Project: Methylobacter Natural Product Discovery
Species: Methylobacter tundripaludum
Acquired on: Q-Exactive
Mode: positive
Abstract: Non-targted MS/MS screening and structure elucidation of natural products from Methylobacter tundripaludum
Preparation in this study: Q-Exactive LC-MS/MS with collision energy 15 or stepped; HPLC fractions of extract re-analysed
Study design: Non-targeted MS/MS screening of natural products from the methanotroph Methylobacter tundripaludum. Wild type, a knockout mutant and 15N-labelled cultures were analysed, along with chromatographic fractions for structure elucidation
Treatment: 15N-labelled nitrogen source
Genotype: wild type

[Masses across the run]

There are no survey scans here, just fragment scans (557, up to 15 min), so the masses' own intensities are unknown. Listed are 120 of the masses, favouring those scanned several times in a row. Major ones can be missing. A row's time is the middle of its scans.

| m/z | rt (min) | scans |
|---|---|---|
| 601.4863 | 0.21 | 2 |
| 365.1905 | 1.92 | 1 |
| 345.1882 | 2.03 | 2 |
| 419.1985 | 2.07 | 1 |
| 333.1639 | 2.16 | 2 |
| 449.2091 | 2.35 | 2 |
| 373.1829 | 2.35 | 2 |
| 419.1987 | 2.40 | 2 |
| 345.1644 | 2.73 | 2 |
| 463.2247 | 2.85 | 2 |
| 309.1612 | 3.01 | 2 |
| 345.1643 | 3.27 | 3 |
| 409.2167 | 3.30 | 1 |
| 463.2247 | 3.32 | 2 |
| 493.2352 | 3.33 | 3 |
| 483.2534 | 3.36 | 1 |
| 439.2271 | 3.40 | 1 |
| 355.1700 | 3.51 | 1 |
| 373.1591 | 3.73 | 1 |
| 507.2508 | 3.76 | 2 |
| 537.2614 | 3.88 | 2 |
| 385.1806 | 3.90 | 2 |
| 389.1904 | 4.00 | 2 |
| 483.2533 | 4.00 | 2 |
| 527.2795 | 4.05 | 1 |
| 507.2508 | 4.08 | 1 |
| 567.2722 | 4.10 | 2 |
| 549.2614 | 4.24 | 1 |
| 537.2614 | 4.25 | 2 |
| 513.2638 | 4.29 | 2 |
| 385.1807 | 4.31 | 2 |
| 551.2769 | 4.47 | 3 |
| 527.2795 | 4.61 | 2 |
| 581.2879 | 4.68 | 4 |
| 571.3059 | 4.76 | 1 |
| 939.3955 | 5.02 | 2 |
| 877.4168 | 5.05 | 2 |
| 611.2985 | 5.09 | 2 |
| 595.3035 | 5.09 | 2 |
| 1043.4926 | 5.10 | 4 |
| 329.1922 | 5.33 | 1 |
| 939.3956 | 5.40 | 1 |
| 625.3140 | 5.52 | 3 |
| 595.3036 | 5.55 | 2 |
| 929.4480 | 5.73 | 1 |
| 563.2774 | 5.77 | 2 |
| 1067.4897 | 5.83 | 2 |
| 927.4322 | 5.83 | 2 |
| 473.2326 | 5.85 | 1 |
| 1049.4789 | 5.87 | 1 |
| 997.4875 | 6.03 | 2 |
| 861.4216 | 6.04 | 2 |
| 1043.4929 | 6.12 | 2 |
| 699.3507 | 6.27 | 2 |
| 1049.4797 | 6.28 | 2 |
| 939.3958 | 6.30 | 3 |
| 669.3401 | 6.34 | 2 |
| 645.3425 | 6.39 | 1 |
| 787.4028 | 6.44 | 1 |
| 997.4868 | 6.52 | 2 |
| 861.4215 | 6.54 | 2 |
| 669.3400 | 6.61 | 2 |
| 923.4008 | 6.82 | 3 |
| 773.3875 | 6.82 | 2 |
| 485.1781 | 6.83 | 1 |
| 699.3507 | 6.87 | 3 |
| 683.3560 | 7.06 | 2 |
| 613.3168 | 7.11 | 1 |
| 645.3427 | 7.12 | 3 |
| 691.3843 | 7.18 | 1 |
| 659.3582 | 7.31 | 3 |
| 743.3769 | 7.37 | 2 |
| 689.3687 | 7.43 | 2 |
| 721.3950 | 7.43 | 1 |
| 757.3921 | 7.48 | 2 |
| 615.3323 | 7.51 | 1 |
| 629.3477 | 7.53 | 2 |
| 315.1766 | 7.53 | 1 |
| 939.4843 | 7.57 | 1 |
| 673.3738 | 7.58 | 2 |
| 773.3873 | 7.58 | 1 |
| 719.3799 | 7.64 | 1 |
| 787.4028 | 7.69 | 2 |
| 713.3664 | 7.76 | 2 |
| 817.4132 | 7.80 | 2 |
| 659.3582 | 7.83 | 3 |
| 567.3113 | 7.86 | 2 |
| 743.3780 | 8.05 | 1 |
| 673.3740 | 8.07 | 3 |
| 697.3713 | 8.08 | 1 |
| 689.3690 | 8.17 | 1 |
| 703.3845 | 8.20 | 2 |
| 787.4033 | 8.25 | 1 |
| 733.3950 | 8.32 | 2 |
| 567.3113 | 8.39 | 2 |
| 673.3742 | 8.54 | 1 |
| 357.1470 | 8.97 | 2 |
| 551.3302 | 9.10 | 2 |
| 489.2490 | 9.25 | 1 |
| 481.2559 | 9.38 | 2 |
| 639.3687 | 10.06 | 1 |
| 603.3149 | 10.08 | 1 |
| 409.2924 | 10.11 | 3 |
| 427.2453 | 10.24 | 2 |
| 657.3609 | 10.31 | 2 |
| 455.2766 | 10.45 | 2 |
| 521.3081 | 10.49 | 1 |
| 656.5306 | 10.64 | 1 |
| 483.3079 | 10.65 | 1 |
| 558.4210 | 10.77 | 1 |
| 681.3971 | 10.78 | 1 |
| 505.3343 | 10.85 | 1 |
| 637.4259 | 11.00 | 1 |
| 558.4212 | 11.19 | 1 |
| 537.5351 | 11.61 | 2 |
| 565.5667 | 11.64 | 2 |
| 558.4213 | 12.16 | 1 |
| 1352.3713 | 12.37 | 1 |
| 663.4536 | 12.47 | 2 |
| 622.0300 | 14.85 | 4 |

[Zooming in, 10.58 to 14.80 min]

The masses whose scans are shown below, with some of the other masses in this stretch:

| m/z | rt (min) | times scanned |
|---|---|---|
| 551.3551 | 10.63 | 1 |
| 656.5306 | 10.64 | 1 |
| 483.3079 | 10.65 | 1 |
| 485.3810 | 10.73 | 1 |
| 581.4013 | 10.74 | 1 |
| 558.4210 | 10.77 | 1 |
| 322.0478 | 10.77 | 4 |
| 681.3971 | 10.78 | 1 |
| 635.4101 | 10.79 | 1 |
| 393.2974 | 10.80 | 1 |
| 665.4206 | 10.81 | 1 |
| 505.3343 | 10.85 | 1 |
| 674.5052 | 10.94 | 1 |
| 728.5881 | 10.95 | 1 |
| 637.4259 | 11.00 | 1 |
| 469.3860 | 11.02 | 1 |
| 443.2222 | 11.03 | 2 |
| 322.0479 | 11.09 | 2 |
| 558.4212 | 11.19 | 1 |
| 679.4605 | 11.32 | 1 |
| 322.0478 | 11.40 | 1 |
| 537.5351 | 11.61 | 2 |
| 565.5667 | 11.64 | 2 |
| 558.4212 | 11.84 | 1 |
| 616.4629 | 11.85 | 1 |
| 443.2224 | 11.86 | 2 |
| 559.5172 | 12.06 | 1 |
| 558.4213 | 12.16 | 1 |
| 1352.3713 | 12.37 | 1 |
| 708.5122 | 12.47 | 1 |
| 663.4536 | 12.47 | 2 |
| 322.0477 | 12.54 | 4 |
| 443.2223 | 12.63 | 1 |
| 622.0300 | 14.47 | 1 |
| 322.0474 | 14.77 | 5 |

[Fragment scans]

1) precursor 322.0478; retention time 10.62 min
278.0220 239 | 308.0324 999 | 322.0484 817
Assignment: Candidate ion formulas, none certain: C14H13NO6P+ 0.08. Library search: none.

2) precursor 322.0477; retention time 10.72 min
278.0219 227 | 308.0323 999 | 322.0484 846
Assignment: Candidate ion formulas, none certain: C14H13NO6P+ 0.10; C15H13ClNO5+ 0.09. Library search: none.

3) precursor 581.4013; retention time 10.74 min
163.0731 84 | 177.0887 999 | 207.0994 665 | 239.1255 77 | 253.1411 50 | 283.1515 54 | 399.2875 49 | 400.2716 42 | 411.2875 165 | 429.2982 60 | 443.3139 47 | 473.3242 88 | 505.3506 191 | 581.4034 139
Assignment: No formula scored well. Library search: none.

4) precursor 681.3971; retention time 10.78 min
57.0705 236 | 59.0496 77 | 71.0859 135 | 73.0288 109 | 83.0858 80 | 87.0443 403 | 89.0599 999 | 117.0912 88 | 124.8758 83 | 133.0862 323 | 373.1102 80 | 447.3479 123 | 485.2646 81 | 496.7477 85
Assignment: Small ions: 133.0862 C6H13O3+, 117.0912 C6H13O2+, 89.0599 C4H9O2+, 87.0443 C4H7O2+, 83.0858 C6H11+, 73.0288 C3H5O2+, 71.0859 C5H11+, 59.0496 C3H7O+, 57.0705 C4H9+. Often a marker: 133.0862 (polyethylene glycol unit), 89.0599 (polyethylene glycol unit); isomers are possible. No formula scored well. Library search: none.

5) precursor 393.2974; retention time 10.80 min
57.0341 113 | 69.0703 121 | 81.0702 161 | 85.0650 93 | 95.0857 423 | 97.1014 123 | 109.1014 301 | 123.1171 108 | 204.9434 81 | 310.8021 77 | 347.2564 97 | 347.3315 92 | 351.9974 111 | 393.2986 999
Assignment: Losses from the precursor: C2H6O to 347.2564. Small ions: 123.1171 C9H15+, 109.1014 C8H13+, 97.1014 C7H13+, 95.0857 C7H11+, 85.0650 C5H9O+, 81.0702 C6H9+, 69.0703 C5H9+, 57.0341 C3H5O+. No formula scored well. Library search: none.

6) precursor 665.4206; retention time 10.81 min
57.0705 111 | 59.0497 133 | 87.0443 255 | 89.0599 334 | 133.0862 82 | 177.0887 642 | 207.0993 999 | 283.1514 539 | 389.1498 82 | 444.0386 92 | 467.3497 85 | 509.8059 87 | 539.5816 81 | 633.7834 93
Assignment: Small ions: 133.0862 C6H13O3+, 89.0599 C4H9O2+, 87.0443 C4H7O2+, 59.0497 C3H7O+, 57.0705 C4H9+. Often a marker: 89.0599 (polyethylene glycol unit); isomers are possible. No formula scored well. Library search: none.

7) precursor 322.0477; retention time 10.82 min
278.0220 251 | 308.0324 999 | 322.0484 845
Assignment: Candidate ion formulas, none certain: C14H13NO6P+ 0.11; C15H13ClNO5+ 0.08. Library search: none.

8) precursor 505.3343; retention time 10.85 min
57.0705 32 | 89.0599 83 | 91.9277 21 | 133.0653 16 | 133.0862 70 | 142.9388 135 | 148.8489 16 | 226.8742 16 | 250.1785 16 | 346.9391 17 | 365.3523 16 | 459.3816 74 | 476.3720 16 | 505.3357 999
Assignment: Ion formula probably C24H50NaO9+. This ion alone may not settle the call.

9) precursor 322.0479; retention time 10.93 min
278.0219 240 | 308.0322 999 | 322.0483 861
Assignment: No formula scored well. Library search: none.

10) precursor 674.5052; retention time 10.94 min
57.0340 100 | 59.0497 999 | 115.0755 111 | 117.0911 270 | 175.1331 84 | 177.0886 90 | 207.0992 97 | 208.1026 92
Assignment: Likely PPG (11), CC(O)COC(C)COC(C)COC(C)COC(C)COC(C)COC(C)COC(C)COC(C)COC(C)COC(C)CO (C33H68O12, [M+NH4]+). Estimated probability 0.90. Class: Organooxygen compounds.
Ranked candidates for C33H68O12 [M+NH4]+: PPG (11), CC(O)COC(C)COC(C)COC(C)COC(C)COC(C)COC(C)COC(C)COC(C)COC(C)COC(C)CO (90%) | other (10%)
Assigned peaks: m/z 175.1331 C9H19O3+ | m/z 117.0911 C6H13O2+ | m/z 115.0755 C6H11O2+ | m/z 59.0497 C3H7O+ | m/z 57.0340 C3H5O+

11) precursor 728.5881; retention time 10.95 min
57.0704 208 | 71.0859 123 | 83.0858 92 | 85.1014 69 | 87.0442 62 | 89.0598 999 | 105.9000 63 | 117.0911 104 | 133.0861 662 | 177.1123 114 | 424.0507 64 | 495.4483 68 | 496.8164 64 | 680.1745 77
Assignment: C38H82NO11+; most likely C38H78O11 as [M+NH4]+. No structure assigned. Estimated probability 0.75. Class: Organooxygen compounds.
Ranked candidates for C38H78O11 [M+NH4]+: CCCCCCCCCCCCCCCCCCOCCOCCOCCOCCOCCOCCOCCOCCOCCOCCO (38%) | CCCCCCCCCCOCCOCCOCCOCCOCCOCCOCCOCCOCCOCCOCCCCCCCC (12%) | other (50%)
Assigned peaks: m/z 117.0911 C6H13O2+ | m/z 87.0442 C4H7O2+ | m/z 85.1014 C6H13+ | m/z 83.0858 C6H11+ | m/z 71.0859 C5H11+ | m/z 57.0704 C4H9+

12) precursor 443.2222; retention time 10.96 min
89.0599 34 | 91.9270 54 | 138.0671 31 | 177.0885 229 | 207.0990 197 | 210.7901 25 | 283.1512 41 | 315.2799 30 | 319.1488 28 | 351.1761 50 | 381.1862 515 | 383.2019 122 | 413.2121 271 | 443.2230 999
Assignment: Tentatively COCOCN(COC)c1nc(N(COC)COC)nc(N(COC)COC)n1 or a related isomer (C16H32N6O7, [M+Na]+). Estimated probability 0.51. Class: Organonitrogen compounds.
Ranked candidates for C16H32N6O7 [M+Na]+: COCOCN(COC)c1nc(N(COC)COC)nc(N(COC)COC)n1 (27%) | COCN(COC)c1nc(N(COC)COC)nc(N(COC)COCCO)n1 (in silico) (12%) | other (61%)
Assigned peaks: m/z 443.2230 precursor | m/z 413.2121 C15H30N6NaO6+ | m/z 383.2019 C14H28N6NaO5+ | m/z 381.1862 C14H26N6NaO5+ | m/z 138.0671 C6H8N3O+ | m/z 89.0599 C4H9O2+

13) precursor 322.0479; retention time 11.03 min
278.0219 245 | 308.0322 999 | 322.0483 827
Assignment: No formula scored well. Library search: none.

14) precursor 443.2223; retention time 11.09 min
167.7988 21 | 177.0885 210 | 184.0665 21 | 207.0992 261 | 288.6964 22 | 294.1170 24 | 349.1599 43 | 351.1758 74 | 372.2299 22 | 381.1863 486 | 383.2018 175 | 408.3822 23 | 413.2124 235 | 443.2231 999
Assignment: Tentatively COCOCN(COC)c1nc(N(COC)COC)nc(N(COC)COC)n1 or a related isomer (C16H32N6O7, [M+Na]+). Estimated probability 0.51. Class: Organonitrogen compounds.
Ranked candidates for C16H32N6O7 [M+Na]+: COCOCN(COC)c1nc(N(COC)COC)nc(N(COC)COC)n1 (27%) | COCN(COC)c1nc(N(COC)COC)nc(N(COC)COCCO)n1 (in silico) (12%) | other (61%)
Assigned peaks: m/z 443.2231 precursor | m/z 413.2124 C15H30N6NaO6+ | m/z 383.2018 C14H28N6NaO5+ | m/z 294.1170 C10H17N5NaO4+

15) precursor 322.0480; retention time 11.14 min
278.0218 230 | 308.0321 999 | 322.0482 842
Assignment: No formula scored well. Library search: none.

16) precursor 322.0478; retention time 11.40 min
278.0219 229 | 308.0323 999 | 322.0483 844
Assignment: Candidate ion formulas, none certain: C14H13NO6P+ 0.09; C15H13ClNO5+ 0.08. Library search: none.

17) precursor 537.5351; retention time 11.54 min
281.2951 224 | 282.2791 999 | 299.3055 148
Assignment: Likely N-[2-(hexadecanoylamino)ethyl]hexadecanamide, CCCCCCCCCCCCCCCC(=O)NCCNC(=O)CCCCCCCCCCCCCCC or a close isomer (C34H68N2O2, [M+H]+). Estimated probability 0.73. Class: Fatty Acyls.
Assigned peaks: m/z 299.3055 C18H39N2O+ | m/z 282.2791 C18H36NO+ | m/z 281.2951 C18H37N2+

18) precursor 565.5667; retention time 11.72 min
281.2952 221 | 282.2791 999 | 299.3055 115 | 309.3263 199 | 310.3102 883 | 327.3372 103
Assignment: Likely N-[2-(hexadecanoylamino)ethyl]octadecanamide, CCCCCCCCCCCCCCCCCC(=O)NCCNC(=O)CCCCCCCCCCCCCCC or a close isomer (C36H72N2O2, [M+H]+). Estimated probability 0.73. Class: Fatty Acyls.
Assigned peaks: m/z 327.3372 C20H43N2O+ | m/z 310.3102 C20H40NO+ | m/z 309.3263 C20H41N2+ | m/z 299.3055 C18H39N2O+ | m/z 282.2791 C18H36NO+ | m/z 281.2952 C18H37N2+

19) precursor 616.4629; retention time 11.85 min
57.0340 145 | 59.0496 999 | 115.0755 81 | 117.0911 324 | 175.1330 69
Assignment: [M+NH4]+ of C30H62O11; best candidate, uncertain: PPG (10), CC(O)COC(C)COC(C)COC(C)COC(C)COC(C)COC(C)COC(C)COC(C)COC(C)CO. Estimated probability 0.69. Class: Organooxygen compounds.
Ranked candidates for C30H62O11 [M+NH4]+: PPG (10), CC(O)COC(C)COC(C)COC(C)COC(C)COC(C)COC(C)COC(C)COC(C)COC(C)CO (69%) | CC(O)COC(C)COC(C)COC(C)COC(C)COCC(C)OCC(C)OCC(C)OCC(C)OCC(C)O (6%) | other (25%)
Assigned peaks: m/z 175.1330 C9H19O3+ | m/z 117.0911 C6H13O2+ | m/z 115.0755 C6H11O2+ | m/z 59.0496 C3H7O+ | m/z 57.0340 C3H5O+

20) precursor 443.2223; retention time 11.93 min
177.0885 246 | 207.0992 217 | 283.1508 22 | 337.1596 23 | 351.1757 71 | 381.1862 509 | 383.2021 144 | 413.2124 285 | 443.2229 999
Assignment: Tentatively COCOCN(COC)c1nc(N(COC)COC)nc(N(COC)COC)n1 or a related isomer (C16H32N6O7, [M+Na]+). Estimated probability 0.51. Class: Organonitrogen compounds.
Ranked candidates for C16H32N6O7 [M+Na]+: COCOCN(COC)c1nc(N(COC)COC)nc(N(COC)COC)n1 (27%) | COCN(COC)c1nc(N(COC)COC)nc(N(COC)COCCO)n1 (in silico) (12%) | other (61%)
Assigned peaks: m/z 443.2229 precursor | m/z 413.2124 C15H30N6NaO6+ | m/z 383.2021 C14H28N6NaO5+ | m/z 381.1862 C14H26N6NaO5+ | m/z 351.1757 C13H24N6NaO4+ | m/z 337.1596 C12H22N6NaO4+

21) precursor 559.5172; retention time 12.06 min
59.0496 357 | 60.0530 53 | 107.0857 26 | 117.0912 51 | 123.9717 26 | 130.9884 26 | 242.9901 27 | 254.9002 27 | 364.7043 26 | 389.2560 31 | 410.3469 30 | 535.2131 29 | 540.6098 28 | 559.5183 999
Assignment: Small ions: 117.0912 C6H13O2+, 107.0857 C8H11+, 59.0496 C3H7O+. Candidate ion formulas, none certain: C36H67N2O2+ 0.08. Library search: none.

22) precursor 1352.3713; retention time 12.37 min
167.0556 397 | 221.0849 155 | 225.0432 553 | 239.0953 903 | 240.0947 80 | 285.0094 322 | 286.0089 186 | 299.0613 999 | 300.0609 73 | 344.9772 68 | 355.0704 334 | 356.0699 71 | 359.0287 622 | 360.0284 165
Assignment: Likely siloxane background ion. Estimated probability 0.95.

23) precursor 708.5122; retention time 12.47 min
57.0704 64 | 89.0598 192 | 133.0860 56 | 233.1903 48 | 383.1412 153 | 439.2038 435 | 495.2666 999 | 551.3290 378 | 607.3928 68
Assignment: Small ions: 133.0860 C6H13O3+, 89.0598 C4H9O2+, 57.0704 C4H9+. Often a marker: 89.0598 (polyethylene glycol unit); isomers are possible. No formula scored well. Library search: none.

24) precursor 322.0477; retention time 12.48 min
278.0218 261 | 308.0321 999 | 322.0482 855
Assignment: Candidate ion formulas, none certain: C14H13NO6P+ 0.14; C15H13ClNO5+ 0.09. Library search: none.

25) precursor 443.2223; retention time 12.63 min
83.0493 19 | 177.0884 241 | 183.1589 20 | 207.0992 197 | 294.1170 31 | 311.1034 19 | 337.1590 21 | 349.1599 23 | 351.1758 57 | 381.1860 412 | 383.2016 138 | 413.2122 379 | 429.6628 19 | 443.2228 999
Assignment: Tentatively COCOCN(COC)c1nc(N(COC)COC)nc(N(COC)COC)n1 or a related isomer (C16H32N6O7, [M+Na]+). Estimated probability 0.51.
Ranked candidates for C16H32N6O7 [M+Na]+: COCOCN(COC)c1nc(N(COC)COC)nc(N(COC)COC)n1 (27%) | COCN(COC)c1nc(N(COC)COC)nc(N(COC)COCCO)n1 (in silico) (12%) | other (61%)
Assigned peaks: m/z 443.2228 precursor | m/z 413.2122 C15H30N6NaO6+ | m/z 383.2016 C14H28N6NaO5+ | m/z 381.1860 C14H26N6NaO5+ | m/z 337.1590 C12H22N6NaO4+ | m/z 294.1170 C10H17N5NaO4+ | m/z 183.1589 C7H20N4Na+ | m/z 83.0493 C5H7O+

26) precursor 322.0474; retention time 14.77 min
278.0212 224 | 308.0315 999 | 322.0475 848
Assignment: Candidate ion formulas, none certain: C14H13NO6P+ 0.17. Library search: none.

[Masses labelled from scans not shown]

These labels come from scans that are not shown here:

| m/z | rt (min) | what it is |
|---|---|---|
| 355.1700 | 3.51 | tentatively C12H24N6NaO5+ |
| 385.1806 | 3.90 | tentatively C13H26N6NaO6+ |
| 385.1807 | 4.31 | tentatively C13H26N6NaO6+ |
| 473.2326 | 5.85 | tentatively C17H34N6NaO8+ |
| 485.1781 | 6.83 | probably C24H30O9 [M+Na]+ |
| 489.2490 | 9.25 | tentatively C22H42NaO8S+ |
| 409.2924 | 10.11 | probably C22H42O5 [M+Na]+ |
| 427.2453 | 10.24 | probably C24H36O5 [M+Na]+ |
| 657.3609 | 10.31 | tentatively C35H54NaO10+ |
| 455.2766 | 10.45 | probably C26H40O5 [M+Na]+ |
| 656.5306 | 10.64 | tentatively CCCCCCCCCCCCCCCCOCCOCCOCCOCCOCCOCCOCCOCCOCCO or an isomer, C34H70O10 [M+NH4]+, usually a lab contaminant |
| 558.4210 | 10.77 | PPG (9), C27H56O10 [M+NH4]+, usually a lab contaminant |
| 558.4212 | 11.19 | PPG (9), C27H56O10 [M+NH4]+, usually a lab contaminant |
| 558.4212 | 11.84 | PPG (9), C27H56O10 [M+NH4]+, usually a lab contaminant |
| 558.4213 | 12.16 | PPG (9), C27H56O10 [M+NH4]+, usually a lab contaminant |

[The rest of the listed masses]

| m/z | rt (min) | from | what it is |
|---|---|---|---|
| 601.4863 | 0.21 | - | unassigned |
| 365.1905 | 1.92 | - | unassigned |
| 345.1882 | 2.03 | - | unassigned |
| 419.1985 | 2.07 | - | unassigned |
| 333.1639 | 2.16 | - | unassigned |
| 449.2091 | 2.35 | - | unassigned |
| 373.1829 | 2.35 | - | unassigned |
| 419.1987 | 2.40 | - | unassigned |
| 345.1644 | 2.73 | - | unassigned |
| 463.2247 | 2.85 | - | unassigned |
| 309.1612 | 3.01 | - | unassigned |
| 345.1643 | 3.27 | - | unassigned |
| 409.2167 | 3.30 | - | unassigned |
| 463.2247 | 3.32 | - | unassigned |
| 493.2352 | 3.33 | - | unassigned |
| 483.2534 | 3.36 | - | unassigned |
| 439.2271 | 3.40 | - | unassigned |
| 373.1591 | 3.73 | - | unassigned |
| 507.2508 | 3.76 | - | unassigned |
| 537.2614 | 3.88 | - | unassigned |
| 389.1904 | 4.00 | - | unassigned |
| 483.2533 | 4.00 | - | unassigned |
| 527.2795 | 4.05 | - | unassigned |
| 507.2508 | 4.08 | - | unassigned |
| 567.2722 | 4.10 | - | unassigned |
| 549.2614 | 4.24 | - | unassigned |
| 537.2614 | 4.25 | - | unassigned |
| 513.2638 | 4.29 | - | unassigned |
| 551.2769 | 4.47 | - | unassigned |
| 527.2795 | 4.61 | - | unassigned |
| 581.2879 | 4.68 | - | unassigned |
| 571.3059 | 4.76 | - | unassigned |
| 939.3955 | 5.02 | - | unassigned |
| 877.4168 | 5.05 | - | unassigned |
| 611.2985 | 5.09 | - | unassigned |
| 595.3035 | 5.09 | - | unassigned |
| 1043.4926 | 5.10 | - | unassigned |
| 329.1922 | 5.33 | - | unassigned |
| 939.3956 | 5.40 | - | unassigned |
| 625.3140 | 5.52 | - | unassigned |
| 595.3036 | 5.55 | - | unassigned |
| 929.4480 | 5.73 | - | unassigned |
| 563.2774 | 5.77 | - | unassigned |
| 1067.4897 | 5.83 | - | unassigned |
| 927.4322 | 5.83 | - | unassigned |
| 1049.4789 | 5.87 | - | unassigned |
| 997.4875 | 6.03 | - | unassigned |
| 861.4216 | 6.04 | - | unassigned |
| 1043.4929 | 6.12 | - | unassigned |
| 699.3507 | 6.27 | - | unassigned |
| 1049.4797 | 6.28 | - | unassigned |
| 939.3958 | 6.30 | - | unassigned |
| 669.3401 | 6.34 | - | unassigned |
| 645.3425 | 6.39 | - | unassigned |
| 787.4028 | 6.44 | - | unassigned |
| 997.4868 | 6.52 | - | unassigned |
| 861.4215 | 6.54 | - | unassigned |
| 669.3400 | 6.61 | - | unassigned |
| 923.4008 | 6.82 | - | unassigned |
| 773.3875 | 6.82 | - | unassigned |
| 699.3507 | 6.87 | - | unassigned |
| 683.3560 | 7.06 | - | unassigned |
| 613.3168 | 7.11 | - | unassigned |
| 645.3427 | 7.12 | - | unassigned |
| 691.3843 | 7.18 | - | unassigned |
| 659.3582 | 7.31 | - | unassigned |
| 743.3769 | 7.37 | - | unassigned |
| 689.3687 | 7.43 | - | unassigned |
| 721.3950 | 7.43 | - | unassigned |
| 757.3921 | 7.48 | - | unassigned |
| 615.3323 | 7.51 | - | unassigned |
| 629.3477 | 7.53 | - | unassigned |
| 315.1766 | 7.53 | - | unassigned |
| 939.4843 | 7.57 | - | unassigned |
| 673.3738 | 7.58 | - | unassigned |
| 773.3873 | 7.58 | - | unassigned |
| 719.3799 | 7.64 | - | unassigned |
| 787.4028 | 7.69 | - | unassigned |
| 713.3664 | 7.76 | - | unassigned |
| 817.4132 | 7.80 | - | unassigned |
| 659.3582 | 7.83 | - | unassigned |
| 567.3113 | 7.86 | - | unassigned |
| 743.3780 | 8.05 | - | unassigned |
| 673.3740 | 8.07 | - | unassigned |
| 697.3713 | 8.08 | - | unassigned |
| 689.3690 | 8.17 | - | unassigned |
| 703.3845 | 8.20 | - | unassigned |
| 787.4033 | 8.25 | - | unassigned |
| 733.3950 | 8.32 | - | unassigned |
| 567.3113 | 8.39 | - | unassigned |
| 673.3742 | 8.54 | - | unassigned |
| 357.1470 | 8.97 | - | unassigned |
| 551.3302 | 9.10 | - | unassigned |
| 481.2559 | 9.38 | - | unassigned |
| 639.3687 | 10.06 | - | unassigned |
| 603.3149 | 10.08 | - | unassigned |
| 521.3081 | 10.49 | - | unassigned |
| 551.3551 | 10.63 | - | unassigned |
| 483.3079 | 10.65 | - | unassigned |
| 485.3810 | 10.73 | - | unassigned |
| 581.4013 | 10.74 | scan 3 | unassigned |
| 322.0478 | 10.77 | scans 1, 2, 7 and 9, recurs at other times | unassigned (perhaps background, or a peak's tail) |
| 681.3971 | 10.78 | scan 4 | unassigned |
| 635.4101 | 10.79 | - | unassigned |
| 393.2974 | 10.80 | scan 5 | unassigned |
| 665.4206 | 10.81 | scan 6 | unassigned |
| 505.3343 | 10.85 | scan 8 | tentatively C24H50NaO9+ |
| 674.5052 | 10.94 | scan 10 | likely PPG (11), C33H68O12 [M+NH4]+, usually a lab contaminant |
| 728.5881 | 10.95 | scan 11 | probably C38H78O11 [M+NH4]+ |
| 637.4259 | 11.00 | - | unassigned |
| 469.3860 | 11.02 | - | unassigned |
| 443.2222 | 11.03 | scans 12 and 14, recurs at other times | tentatively COCOCN(COC)c1nc(N(COC)COC)nc(N(COC)COC)n1 or an isomer, C16H32N6O7 [M+Na]+, usually a lab contaminant (perhaps background, or a peak's tail) |
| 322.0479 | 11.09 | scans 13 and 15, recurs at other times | unassigned (perhaps background, or a peak's tail) |
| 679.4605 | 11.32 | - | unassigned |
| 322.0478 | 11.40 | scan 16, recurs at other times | unassigned (perhaps background, or a peak's tail) |
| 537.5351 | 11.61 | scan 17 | likely N-[2-(hexadecanoylamino)ethyl]hexadecanamide or an isomer, C34H68N2O2 [M+H]+, usually a lab contaminant |
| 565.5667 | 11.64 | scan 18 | likely N-[2-(hexadecanoylamino)ethyl]octadecanamide or an isomer, C36H72N2O2 [M+H]+, usually a lab contaminant |
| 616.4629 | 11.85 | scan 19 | tentatively PPG (10), C30H62O11 [M+NH4]+, usually a lab contaminant |
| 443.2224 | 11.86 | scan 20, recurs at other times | tentatively COCOCN(COC)c1nc(N(COC)COC)nc(N(COC)COC)n1 or an isomer, C16H32N6O7 [M+Na]+, usually a lab contaminant (perhaps background, or a peak's tail) |
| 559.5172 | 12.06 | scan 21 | unassigned |
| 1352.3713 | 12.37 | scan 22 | probably a siloxane background ion |
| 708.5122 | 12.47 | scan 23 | unassigned |
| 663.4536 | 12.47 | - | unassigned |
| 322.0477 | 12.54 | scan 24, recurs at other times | unassigned (perhaps background, or a peak's tail) |
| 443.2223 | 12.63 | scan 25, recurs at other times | tentatively COCOCN(COC)c1nc(N(COC)COC)nc(N(COC)COC)n1 or an isomer, C16H32N6O7 [M+Na]+, usually a lab contaminant (perhaps background, or a peak's tail) |
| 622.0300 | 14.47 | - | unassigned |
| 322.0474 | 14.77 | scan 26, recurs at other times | unassigned (perhaps background, or a peak's tail) |
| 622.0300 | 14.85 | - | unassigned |